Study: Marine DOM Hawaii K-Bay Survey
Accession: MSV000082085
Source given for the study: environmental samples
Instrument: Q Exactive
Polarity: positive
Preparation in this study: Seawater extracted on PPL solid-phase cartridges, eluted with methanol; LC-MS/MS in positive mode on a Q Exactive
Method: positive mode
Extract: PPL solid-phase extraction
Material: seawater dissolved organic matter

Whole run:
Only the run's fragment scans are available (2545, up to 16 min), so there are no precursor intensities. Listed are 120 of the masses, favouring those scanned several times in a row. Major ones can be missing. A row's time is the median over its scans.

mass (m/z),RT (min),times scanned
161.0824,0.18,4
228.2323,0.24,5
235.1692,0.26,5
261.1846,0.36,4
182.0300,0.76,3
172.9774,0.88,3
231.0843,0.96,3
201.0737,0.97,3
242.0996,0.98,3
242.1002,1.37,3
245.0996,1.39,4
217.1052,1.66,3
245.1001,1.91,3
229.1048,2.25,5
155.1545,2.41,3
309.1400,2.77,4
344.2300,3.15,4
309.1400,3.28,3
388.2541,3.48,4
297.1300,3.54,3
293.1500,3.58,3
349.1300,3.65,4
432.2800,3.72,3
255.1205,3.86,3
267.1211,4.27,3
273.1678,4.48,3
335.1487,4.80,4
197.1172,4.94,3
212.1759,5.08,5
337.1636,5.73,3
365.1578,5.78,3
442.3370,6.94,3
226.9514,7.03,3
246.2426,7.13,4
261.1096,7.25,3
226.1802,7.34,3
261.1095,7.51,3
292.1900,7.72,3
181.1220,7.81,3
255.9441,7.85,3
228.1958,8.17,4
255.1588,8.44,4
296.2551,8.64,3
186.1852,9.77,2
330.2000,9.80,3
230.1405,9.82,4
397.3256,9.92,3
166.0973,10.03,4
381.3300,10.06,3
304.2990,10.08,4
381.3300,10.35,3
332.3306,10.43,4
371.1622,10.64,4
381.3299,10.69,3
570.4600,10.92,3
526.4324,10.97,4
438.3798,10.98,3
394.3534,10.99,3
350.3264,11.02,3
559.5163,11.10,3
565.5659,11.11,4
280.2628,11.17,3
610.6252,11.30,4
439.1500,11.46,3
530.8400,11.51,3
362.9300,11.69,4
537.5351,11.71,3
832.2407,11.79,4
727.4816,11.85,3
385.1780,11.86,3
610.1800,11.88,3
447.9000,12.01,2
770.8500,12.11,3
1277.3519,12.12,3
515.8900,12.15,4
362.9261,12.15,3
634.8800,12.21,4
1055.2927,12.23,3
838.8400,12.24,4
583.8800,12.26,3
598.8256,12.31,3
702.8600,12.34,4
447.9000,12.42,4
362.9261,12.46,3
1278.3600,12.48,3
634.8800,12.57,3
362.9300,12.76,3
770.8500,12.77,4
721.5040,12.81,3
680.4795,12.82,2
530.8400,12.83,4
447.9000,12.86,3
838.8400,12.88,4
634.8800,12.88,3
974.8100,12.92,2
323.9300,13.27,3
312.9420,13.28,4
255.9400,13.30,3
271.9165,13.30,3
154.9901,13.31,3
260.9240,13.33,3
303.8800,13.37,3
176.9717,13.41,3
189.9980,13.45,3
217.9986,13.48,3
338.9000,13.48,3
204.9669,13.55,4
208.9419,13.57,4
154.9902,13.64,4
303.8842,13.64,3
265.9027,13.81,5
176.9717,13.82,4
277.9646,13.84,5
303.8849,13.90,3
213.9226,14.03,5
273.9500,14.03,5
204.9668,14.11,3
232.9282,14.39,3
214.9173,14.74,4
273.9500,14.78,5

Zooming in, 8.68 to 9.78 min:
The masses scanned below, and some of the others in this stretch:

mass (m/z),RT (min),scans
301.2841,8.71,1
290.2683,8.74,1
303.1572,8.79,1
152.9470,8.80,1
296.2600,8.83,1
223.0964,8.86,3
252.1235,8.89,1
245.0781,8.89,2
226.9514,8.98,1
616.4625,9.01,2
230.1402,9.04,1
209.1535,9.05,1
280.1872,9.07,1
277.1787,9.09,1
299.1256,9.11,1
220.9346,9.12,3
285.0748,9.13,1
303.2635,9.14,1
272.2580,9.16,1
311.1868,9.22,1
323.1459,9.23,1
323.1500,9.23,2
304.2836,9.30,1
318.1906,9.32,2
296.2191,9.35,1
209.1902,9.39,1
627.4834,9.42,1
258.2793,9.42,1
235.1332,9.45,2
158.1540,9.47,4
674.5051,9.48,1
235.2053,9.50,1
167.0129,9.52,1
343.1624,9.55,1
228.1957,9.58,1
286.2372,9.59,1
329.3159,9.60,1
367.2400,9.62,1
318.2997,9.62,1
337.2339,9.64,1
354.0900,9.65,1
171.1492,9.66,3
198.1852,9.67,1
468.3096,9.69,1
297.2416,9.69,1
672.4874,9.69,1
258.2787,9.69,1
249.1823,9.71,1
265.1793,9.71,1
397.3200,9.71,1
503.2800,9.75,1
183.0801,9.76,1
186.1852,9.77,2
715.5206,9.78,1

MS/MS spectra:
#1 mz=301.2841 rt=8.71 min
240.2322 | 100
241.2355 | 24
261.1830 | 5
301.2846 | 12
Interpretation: [M+H]+ of C17H36N2O2; a weak lead is lauramidopropyl dimethylamine oxide, CCCCCCCCCCCC(=O)NCCC[N+](C)(C)[O-] or something close to it.
Peak formulas, by exact mass: 301.2846 = C17H37N2O2+ precursor | 240.2322 = C15H30NO+ loss of C2H7NO

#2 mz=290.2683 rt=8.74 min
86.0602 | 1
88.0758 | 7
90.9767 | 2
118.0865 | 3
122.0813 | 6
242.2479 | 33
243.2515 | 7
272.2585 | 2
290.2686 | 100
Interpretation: Likely formula C16H35NO3 ([M+H]+, ion C16H36NO3+).
Peak formulas, by exact mass: 290.2686 = C16H36NO3+ precursor | 272.2585 = C16H34NO2+ loss of H2O | 242.2479 = C15H32NO+ loss of CH4O2 | 122.0813 = C4H12NO3+ | 118.0865 = C5H12NO2+ | 88.0758 = C4H10NO+
Chance of each structure for C16H35NO3 [M+H]+: N,N-bis(2-hydroxyethyl)dodecan-1-amine oxide, CCCCCCCCCCCC[N+]([O-])(CCO)CCO: 46% | none of these: 54%

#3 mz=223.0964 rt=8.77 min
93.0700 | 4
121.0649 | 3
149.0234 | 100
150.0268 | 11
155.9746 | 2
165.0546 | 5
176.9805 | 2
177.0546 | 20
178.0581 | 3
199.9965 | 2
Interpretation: Diethyl phthalate, CCOC(=O)c1ccccc1C(=O)OCC; C12H14O4, [M+H]+. No standard was run. Likely class: Benzene and substituted derivatives.
Peak formulas, by exact mass: 177.0546 = C10H9O3+ loss of C2H6O | 165.0546 = C9H9O3+ loss of C3H6O | 149.0234 = C8H5O3+ loss of C4H10O | 93.0700 = C7H9+
Chance of each structure for C12H14O4 [M+H]+: Diethyl phthalate, CCOC(=O)c1ccccc1C(=O)OCC: 92% | none of these: 8%

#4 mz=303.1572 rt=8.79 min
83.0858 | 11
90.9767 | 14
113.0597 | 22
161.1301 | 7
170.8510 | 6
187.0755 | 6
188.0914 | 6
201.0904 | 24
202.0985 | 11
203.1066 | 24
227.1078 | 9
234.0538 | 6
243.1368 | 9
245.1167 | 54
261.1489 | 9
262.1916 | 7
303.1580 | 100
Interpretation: Losses from the precursor: C2H4O2 to 243.1368. Tentative formulas, best first: C18H23O4+, score 0.38. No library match.

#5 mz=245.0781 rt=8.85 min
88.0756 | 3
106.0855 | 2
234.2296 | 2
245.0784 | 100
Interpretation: Comes out with scan 3, and the two masses fit one molecule, C12H14O4, as [M+H]+ there and [M+Na]+ here. The ion is then C12H14NaO4+.

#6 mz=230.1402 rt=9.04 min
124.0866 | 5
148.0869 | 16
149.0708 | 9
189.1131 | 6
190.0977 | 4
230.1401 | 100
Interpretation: Best ion formula, uncertain: C12H16N5+.
Peak formulas, by exact mass: 230.1401 = C12H16N5+ precursor | 189.1131 = C10H13N4+ loss of C2H3N | 148.0869 = C8H10N3+ loss of C4H6N2 | 124.0866 = C6H10N3+

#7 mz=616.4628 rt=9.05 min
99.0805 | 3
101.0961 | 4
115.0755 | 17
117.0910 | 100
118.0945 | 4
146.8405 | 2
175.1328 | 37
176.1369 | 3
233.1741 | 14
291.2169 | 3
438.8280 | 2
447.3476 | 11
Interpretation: [M+NH4]+ of C30H62O11: PPG (10), CC(O)COC(C)COC(C)COC(C)COC(C)COC(C)COC(C)COC(C)COC(C)COC(C)CO, or an isomer much like it.
Peak formulas, by exact mass: 233.1741 = C12H25O4+ | 175.1328 = C9H19O3+ | 117.0910 = C6H13O2+ | 115.0755 = C6H11O2+ | 101.0961 = C6H13O+
Chance of each structure for C30H62O11 [M+NH4]+: PPG (10), CC(O)COC(C)COC(C)COC(C)COC(C)COC(C)COC(C)COC(C)COC(C)COC(C)CO: 47% | CC(O)COC(C)COC(C)COC(C)COC(C)COCC(C)OCC(C)OCC(C)OCC(C)OCC(C)O: 10% | none of these: 43%

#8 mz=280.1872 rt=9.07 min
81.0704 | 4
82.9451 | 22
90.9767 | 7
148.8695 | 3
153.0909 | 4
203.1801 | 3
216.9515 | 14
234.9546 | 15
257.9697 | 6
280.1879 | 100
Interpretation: Composition C14H27NNaO3+; not identified further. This ion alone may not settle the call.

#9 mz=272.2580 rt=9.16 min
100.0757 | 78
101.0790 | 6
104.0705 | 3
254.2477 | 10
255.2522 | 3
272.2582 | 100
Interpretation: Likely formula C16H33NO2 ([M+H]+, ion C16H34NO2+).
Peak formulas, by exact mass: 272.2582 = C16H34NO2+ precursor | 254.2477 = C16H32NO+ loss of H2O | 100.0757 = C5H10NO+
Chance of each structure for C16H33NO2 [M+H]+: 4-dodecyl-4-oxidomorpholin-4-ium, CCCCCCCCCCCC[N+]1([O-])CCOCC1: 23% | none of these: 77%

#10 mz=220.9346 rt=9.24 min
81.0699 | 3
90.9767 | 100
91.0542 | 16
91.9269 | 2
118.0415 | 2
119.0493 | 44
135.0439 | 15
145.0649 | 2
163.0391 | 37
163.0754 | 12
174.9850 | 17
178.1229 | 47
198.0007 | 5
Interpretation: Reads as inorganic or metal-containing ion. This scan alone may not settle the call.

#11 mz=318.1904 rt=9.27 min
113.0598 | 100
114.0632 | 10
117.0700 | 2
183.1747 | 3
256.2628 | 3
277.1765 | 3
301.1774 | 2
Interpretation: Likely formula C15H24O6 ([M+NH4]+, ion C15H28NO6+). This scan alone may not settle the call.
Peak formulas, by exact mass: 113.0598 = C6H9O2+
Chance of each structure for C15H24O6 [M+NH4]+: 2-[2-(2-prop-2-enoyloxypropoxy)propoxy]propyl prop-2-enoate, C=CC(=O)OCC(C)OCC(C)OCC(C)OC(=O)C=C: 7% | C=C(C)C(=O)OCCOCCCOCCOC(=O)C(=C)C: 3% | none of these: 90%

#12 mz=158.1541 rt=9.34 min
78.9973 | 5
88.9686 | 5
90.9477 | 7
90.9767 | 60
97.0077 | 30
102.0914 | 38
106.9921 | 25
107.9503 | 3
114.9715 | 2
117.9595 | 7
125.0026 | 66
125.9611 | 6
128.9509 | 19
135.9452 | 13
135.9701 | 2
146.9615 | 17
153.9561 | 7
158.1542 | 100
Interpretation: Likely formula C9H19NO ([M+H]+, ion C9H20NO+). Much of the strong signal is not assigned to this ion.

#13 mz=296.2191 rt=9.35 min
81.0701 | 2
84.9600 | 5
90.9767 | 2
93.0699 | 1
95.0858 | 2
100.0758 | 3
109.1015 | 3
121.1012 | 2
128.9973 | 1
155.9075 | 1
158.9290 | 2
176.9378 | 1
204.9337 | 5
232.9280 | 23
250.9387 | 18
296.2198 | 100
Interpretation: Reads as inorganic or metal-containing ion.

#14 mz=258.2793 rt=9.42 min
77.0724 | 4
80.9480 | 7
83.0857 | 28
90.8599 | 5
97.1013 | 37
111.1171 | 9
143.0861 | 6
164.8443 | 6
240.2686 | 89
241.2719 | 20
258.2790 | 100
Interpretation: Likely formula C16H35NO ([M+H]+, ion C16H36NO+).
Peak formulas, by exact mass: 258.2790 = C16H36NO+ precursor | 240.2686 = C16H34N+ loss of H2O | 111.1171 = C8H15+ | 97.1013 = C7H13+ | 83.0857 = C6H11+
Chance of each structure for C16H35NO [M+H]+: 1-aminohexadecan-2-ol, CCCCCCCCCCCCCCC(O)CN: 30% | none of these: 70%

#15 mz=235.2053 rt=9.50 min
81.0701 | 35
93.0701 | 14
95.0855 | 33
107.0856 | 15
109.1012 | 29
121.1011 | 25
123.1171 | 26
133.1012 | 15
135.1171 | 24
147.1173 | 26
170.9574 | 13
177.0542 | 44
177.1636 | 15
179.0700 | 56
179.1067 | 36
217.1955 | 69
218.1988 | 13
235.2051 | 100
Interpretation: Composition C16H27O+; not identified further.
Peak formulas, by exact mass: 235.2051 = C16H27O+ precursor | 217.1955 = C16H25+ loss of H2O | 177.1636 = C13H21+ loss of C3H6O | 147.1173 = C11H15+ loss of C5H12O | 135.1171 = C10H15+ | 133.1012 = C10H13+ | 123.1171 = C9H15+ | 121.1011 = C9H13+ | 109.1012 = C8H13+ | 107.0856 = C8H11+ | 95.0855 = C7H11+ | 93.0701 = C7H9+ | 81.0701 = C6H9+

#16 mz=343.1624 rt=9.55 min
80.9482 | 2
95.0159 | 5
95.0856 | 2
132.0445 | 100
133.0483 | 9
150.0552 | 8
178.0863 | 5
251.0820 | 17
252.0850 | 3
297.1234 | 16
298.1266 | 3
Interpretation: [M+H]+ of C19H22N2O4; a weak lead is CCOC(=O)Nc1ccccc1Cc1ccccc1NC(=O)OCC or something close to it.
Peak formulas, by exact mass: 297.1234 = C17H17N2O3+ loss of C2H6O | 178.0863 = C10H12NO2+ | 150.0552 = C8H8NO2+ | 132.0445 = C8H6NO+
Chance of each structure for C19H22N2O4 [M+H]+: CCOC(=O)Nc1ccccc1Cc1ccccc1NC(=O)OCC: 32% | CCOC(=O)Nc1ccc(Cc2ccc(NC(=O)OCC)cc2)cc1: 26% | CCOC(=O)Nc1ccc(Cc2ccccc2NC(=O)OCC)cc1: 6% | none of these: 36%

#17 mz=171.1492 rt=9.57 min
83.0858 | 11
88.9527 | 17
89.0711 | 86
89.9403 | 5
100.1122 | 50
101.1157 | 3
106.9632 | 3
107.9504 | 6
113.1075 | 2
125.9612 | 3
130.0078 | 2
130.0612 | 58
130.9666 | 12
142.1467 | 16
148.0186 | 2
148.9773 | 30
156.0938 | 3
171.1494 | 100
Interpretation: Likely formula C9H18N2O ([M+H]+, ion C9H19N2O+).
Peak formulas, by exact mass: 171.1494 = C9H19N2O+ precursor | 100.1122 = C6H14N+ loss of C3H5NO | 89.0711 = C3H9N2O+ loss of C6H10 | 83.0858 = C6H11+ loss of C3H8N2O
Chance of each structure for C9H18N2O [M+H]+: 2-amino-N-cyclohexylpropanamide, CC(N)C(=O)NC1CCCCC1: 20% | 1-Cyclohexyl-3-ethylurea, CCNC(=O)NC1CCCCC1: 8% | none of these: 72%

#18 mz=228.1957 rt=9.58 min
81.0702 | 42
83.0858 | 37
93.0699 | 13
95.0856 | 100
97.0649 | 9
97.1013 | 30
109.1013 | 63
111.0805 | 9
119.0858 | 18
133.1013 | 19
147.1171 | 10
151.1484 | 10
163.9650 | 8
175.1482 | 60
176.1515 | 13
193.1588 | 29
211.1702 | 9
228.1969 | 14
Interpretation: Composition C13H26NO2+; not identified further.
Peak formulas, by exact mass: 228.1969 = C13H26NO2+ precursor | 211.1702 = C13H23O2+ loss of NH3 | 193.1588 = C13H21O+ loss of H2O + NH3 | 175.1482 = C13H19+ loss of 2 H2O + NH3 | 151.1484 = C11H19+ loss of C2H7NO2 | 147.1171 = C11H15+ | 133.1013 = C10H13+ | 119.0858 = C9H11+ | 111.0805 = C7H11O+ | 109.1013 = C8H13+ | 97.1013 = C7H13+ | 97.0649 = C6H9O+ | 95.0856 = C7H11+ | 93.0699 = C7H9+ | 83.0858 = C6H11+ | 81.0702 = C6H9+

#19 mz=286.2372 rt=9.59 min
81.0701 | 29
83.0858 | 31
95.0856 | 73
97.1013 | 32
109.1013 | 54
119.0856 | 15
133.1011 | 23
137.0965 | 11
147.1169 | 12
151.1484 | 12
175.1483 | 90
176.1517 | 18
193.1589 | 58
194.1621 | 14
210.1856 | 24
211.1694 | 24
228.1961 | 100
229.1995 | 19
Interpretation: Composition C16H32NO3+; not identified further.
Peak formulas, by exact mass: 228.1961 = C13H26NO2+ loss of C3H6O | 211.1694 = C13H23O2+ loss of C3H9NO | 210.1856 = C13H24NO+ loss of C3H8O2 | 193.1589 = C13H21O+ | 175.1483 = C13H19+ | 151.1484 = C11H19+ | 147.1169 = C11H15+ | 137.0965 = C9H13O+ | 133.1011 = C10H13+ | 119.0856 = C9H11+ | 109.1013 = C8H13+ | 97.1013 = C7H13+ | 95.0856 = C7H11+ | 83.0858 = C6H11+ | 81.0701 = C6H9+

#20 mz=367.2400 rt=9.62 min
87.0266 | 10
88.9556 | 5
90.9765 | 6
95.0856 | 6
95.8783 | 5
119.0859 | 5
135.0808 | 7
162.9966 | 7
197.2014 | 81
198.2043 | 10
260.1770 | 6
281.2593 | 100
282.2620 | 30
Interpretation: Formula: undetermined. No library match.

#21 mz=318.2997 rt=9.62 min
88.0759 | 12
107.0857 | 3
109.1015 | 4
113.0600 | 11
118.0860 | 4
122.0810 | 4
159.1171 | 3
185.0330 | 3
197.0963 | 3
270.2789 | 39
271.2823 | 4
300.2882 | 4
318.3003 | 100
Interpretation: Best ion formula, uncertain: C18H40NO3+.
Peak formulas, by exact mass: 318.3003 = C18H40NO3+ precursor | 300.2882 = C18H38NO2+ loss of H2O | 270.2789 = C17H36NO+ loss of CH4O2 | 122.0810 = C4H12NO3+ | 118.0860 = C5H12NO2+ | 113.0600 = C6H9O2+ | 109.1015 = C8H13+ | 107.0857 = C8H11+ | 88.0759 = C4H10NO+

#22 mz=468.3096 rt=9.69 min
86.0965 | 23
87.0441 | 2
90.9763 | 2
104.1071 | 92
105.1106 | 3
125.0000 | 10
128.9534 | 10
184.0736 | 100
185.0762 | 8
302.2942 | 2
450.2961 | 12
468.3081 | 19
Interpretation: lysophosphatidylcholine; LPC 14:0; C22H46NO7P; [M+H]+. The spectrum gives chain length, not branching or attachment site.
Peak formulas, by exact mass: 468.3081 = C22H47NO7P+ precursor | 450.2961 = C22H45NO6P+ loss of H2O | 184.0736 = C5H15NO4P+ | 125.0000 = C2H6O4P+ | 104.1071 = C5H14NO+ | 86.0965 = C5H12N+

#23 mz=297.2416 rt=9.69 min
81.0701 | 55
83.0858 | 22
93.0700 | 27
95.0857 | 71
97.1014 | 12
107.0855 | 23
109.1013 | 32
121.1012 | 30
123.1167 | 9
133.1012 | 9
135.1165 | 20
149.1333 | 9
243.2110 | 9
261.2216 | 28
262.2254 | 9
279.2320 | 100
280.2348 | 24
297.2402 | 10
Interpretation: Composition C18H33O3+; not identified further.
Peak formulas, by exact mass: 297.2402 = C18H33O3+ precursor | 279.2320 = C18H31O2+ loss of H2O | 261.2216 = C18H29O+ loss of 2 H2O | 243.2110 = C18H27+ loss of 3 H2O | 149.1333 = C11H17+ | 135.1165 = C10H15+ | 133.1012 = C10H13+ | 123.1167 = C9H15+ | 121.1012 = C9H13+ | 109.1013 = C8H13+ | 107.0855 = C8H11+ | 97.1014 = C7H13+ | 95.0857 = C7H11+ | 93.0700 = C7H9+ | 83.0858 = C6H11+ | 81.0701 = C6H9+

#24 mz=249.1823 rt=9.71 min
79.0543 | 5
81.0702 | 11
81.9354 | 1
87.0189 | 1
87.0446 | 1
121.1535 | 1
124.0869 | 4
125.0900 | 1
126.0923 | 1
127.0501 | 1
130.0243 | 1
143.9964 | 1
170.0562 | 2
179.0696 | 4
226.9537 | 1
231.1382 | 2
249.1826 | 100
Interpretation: Likely formula C14H26O2 ([M+Na]+, ion C14H26NaO2+). This ion alone may not settle the call.
Peak formulas, by exact mass: 249.1826 = C14H26NaO2+ precursor | 87.0446 = C4H7O2+ | 81.0702 = C6H9+ | 79.0543 = C6H7+

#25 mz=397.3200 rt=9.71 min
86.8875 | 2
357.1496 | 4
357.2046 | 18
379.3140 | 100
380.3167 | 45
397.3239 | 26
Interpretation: Tentative formulas, best first: C26H41N2O+, score 0.64. The first would be C26H40N2O as [M+H]+. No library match.

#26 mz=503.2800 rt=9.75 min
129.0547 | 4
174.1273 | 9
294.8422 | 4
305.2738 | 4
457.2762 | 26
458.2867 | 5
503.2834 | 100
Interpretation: Best ion formula, uncertain: C23H44NaO10+. This ion alone may not settle the call.
Peak formulas, by exact mass: 503.2834 = C23H44NaO10+ precursor | 457.2762 = C22H42NaO8+ loss of CH2O2 | 129.0547 = C6H9O3+

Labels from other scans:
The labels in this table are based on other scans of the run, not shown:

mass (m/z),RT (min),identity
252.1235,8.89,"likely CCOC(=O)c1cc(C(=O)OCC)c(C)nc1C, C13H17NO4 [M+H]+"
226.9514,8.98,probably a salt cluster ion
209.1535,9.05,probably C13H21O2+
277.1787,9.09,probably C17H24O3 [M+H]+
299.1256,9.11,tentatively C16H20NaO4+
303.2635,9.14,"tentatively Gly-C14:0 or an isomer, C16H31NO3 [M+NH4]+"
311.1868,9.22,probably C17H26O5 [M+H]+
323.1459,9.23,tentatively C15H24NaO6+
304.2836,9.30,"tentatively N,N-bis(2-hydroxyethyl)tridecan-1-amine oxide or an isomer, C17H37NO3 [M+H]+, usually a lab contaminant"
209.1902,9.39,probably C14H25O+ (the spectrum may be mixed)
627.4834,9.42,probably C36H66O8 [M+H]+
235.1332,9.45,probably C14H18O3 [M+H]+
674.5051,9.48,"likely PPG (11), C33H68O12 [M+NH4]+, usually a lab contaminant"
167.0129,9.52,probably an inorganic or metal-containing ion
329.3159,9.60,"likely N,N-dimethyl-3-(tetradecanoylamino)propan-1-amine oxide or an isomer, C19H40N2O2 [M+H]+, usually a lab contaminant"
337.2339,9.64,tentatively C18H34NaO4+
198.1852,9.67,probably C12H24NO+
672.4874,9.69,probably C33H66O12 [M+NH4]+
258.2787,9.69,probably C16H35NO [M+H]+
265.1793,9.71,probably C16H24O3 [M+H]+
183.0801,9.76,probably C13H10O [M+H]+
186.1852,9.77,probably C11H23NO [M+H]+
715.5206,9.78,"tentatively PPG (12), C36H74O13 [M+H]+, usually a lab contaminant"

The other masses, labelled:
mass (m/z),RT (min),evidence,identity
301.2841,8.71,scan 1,"tentatively lauramidopropyl dimethylamine oxide or an isomer, C17H36N2O2 [M+H]+, usually a lab contaminant"
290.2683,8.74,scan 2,probably C16H35NO3 [M+H]+
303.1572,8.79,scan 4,not assigned
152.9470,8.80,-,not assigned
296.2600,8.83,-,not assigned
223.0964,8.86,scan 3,"Diethyl phthalate, C12H14O4 [M+H]+, usually a lab contaminant"
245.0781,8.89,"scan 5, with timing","probably [M+Na]+ of the molecule that gives 223.0964 (Diethyl phthalate), usually a lab contaminant"
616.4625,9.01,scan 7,"PPG (10) or an isomer, C30H62O11 [M+NH4]+, usually a lab contaminant"
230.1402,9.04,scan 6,tentatively C12H16N5+
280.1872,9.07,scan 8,probably C14H27NNaO3+
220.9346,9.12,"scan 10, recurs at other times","probably an inorganic or metal-containing ion (perhaps background, or a peak's tail)"
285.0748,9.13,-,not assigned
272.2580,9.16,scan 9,probably C16H33NO2 [M+H]+
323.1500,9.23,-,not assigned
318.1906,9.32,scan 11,probably C15H24O6 [M+NH4]+
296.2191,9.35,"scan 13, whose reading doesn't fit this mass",not assigned
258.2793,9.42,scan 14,probably C16H35NO [M+H]+
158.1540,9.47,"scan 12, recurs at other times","probably C9H19NO [M+H]+ (the spectrum may be mixed) (perhaps background, or a peak's tail)"
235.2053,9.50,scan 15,C16H27O+
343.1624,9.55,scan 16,"tentatively CCOC(=O)Nc1ccccc1Cc1ccccc1NC(=O)OCC or an isomer, C19H22N2O4 [M+H]+, usually a lab contaminant"
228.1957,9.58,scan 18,C13H26NO2+
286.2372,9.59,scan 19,C16H32NO3+
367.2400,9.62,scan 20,not assigned
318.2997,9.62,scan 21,tentatively C18H40NO3+
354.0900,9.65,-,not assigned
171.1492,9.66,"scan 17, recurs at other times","probably C9H18N2O [M+H]+ (perhaps background, or a peak's tail)"
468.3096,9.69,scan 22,"LPC 14:0, C22H46NO7P [M+H]+"
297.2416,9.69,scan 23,C18H33O3+
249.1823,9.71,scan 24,probably C14H26O2 [M+Na]+
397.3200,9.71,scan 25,not assigned
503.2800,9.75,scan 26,tentatively C23H44NaO10+

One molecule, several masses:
- At 8.86 min, 2 masses probably come from one molecule, Diethyl phthalate (C12H14O4), usually a lab contaminant: 223.0964 [M+H]+ and 245.0781 [M+Na]+.